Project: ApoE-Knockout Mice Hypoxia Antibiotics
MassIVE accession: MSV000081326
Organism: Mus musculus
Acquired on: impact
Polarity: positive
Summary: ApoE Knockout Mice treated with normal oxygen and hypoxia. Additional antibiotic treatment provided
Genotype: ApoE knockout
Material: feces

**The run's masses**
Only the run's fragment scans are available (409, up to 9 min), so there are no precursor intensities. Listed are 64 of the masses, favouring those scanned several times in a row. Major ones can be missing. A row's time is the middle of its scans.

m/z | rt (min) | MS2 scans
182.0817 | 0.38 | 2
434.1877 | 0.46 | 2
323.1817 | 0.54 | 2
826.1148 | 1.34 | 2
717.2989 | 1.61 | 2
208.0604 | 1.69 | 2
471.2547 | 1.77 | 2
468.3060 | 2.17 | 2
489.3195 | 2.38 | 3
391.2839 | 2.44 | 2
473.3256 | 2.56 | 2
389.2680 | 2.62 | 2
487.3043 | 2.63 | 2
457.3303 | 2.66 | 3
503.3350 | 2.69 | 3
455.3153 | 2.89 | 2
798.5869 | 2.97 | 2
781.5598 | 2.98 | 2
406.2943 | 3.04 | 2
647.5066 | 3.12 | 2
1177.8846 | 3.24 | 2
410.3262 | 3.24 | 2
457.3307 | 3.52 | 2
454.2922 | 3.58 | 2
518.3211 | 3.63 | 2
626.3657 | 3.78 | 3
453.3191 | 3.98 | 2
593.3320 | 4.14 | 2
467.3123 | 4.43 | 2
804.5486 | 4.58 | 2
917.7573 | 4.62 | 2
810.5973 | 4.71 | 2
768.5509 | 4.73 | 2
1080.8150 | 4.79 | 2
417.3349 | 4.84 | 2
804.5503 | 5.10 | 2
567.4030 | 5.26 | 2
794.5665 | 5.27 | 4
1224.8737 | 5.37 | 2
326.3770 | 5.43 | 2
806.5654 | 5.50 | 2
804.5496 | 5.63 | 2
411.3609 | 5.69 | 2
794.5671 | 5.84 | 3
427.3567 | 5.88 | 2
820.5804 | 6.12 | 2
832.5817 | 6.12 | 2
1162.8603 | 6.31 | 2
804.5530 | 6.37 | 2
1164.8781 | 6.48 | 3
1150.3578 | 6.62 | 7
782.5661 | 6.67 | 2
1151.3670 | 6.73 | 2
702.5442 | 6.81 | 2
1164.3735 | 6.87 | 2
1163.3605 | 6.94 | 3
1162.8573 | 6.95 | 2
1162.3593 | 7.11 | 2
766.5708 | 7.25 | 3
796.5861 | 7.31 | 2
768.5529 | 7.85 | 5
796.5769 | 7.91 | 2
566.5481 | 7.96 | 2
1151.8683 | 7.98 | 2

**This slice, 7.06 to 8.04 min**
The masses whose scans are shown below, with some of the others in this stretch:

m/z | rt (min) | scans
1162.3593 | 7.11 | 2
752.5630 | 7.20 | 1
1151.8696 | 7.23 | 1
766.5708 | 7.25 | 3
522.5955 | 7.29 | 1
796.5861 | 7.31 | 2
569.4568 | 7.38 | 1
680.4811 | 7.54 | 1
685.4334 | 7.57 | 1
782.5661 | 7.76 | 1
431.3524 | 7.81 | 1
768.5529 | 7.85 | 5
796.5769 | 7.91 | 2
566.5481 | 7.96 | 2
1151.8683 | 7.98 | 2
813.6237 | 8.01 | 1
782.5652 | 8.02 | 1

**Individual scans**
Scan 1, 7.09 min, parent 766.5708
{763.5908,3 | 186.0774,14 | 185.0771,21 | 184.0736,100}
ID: Ion formula C44H81NO7P+; adduct and structure open. Confidence 0.92. Class: Glycerophospholipids. This scan alone may not settle the call.
Peak assignments: 184.0736 C5H15NO4P+

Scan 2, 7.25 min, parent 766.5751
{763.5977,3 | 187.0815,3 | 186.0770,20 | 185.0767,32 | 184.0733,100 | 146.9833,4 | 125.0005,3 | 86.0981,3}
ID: Ion formula C44H81NO7P+; adduct and structure open. Confidence 0.97. Class: Glycerophospholipids. This scan alone may not settle the call.
Peak assignments: 184.0733 C5H15NO4P+; 146.9833 C4H4O4P+

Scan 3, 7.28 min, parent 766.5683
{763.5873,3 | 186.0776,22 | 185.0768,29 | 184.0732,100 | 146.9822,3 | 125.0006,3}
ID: Ion formula probably C44H81NO7P+. Confidence 0.86. Class: Glycerophospholipids. This scan alone may not settle the call.
Peak assignments: 184.0732 C5H15NO4P+

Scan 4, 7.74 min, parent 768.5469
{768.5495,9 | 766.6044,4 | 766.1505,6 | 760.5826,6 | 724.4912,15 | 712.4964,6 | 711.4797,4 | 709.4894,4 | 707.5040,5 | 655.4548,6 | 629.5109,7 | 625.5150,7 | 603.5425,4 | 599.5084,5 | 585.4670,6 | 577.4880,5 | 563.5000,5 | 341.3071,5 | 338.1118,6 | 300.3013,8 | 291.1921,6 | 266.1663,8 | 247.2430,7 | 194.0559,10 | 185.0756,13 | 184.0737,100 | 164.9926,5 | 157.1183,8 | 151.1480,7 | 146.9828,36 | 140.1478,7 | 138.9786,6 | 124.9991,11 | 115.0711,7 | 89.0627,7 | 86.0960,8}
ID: Likely formula C43H78NO8P ([M+H]+, ion C43H79NO8P+). Confidence 0.74. Class: Glycerophospholipids. This scan alone may not settle the call.
Peak assignments: 768.5495 C43H79NO8P+ precursor; 724.4912 C40H71NO8P+ loss of C3H8; 707.5040 C41H72O7P+ loss of C2H7NO; 629.5109 C40H69O5+; 585.4670 C41H61O2+; 563.5000 C36H67O4+; 247.2430 C18H31+; 184.0737 C5H15NO4P+; 151.1480 C11H19+; 146.9828 C4H4O4P+; 138.9786 C2H4O5P+; 124.9991 C2H6O4P+; 86.0960 C5H12N+

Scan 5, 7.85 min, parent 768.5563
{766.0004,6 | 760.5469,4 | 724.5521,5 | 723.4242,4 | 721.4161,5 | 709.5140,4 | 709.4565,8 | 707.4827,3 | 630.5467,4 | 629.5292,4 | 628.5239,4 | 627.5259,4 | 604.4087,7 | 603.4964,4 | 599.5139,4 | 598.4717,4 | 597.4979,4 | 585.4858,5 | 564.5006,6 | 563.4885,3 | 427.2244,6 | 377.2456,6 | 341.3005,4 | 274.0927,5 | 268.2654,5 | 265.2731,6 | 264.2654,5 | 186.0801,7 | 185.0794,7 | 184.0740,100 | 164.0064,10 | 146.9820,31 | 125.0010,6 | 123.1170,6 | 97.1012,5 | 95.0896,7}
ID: Likely formula C43H78NO8P ([M+H]+, ion C43H79NO8P+). Confidence 0.79. Class: Glycerophospholipids.
Peak assignments: 709.5140 C41H74O7P+ loss of C2H5NO; 630.5467 C40H72NO4+; 599.5139 C36H72O4P+; 585.4858 C38H65O4+; 427.2244 C22H36O6P+; 184.0740 C5H15NO4P+; 123.1170 C9H15+; 97.1012 C7H13+

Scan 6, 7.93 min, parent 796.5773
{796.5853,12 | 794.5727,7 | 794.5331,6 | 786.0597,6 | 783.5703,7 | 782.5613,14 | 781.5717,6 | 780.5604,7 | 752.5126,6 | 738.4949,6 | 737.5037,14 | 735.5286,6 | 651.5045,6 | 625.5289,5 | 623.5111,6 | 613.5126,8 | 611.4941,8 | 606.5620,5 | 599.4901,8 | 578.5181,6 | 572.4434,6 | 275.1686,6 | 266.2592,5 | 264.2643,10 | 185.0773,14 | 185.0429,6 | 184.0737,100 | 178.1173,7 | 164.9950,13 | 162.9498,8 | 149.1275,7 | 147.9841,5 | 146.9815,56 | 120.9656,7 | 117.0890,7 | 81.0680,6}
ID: Losses from the precursor: C3H9N to 737.5037. Fragments with one fitting formula: 149.1275 C6H17N2O2+.

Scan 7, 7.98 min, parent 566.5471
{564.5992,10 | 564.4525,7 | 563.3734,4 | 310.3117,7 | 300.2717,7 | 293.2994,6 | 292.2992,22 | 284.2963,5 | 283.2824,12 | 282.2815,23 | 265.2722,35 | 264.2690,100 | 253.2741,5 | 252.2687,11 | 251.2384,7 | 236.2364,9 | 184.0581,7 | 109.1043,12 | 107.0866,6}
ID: A weak lead: Cer 36:1;O2, C36H71NO3, [M+H]+. This scan alone may not settle the call. Confidence 0.60.
Peak assignments: 310.3117 C20H40NO+; 292.2992 C20H38N+; 264.2690 C18H34N+; 252.2687 C17H34N+; 236.2364 C16H30N+

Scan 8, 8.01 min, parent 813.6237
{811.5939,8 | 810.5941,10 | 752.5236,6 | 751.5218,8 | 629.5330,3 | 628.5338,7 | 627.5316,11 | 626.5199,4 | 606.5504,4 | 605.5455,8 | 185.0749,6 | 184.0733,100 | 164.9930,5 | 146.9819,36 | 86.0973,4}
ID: A weak lead: PC 38:3, C46H86NO8P, [M+H]+. What was isolated is the M+1 isotope of that ion. Confidence 0.54.

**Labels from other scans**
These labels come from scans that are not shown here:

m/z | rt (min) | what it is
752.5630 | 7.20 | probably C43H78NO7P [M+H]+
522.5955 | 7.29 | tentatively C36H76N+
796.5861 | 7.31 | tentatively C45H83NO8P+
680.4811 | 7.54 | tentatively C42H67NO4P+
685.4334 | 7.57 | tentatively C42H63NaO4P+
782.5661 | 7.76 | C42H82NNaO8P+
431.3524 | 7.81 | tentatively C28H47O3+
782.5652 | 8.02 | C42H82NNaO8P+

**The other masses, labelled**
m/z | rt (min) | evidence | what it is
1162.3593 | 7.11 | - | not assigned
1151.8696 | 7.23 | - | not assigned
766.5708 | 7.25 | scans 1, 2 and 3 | probably C44H81NO7P+
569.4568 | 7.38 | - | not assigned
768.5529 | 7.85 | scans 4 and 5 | probably C43H78NO8P [M+H]+
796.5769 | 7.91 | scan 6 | not assigned
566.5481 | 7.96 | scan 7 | tentatively Cer 36:1;O2, C36H71NO3 [M+H]+
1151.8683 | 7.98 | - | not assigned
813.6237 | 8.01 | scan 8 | perhaps an isotope peak of C46H87NO8P+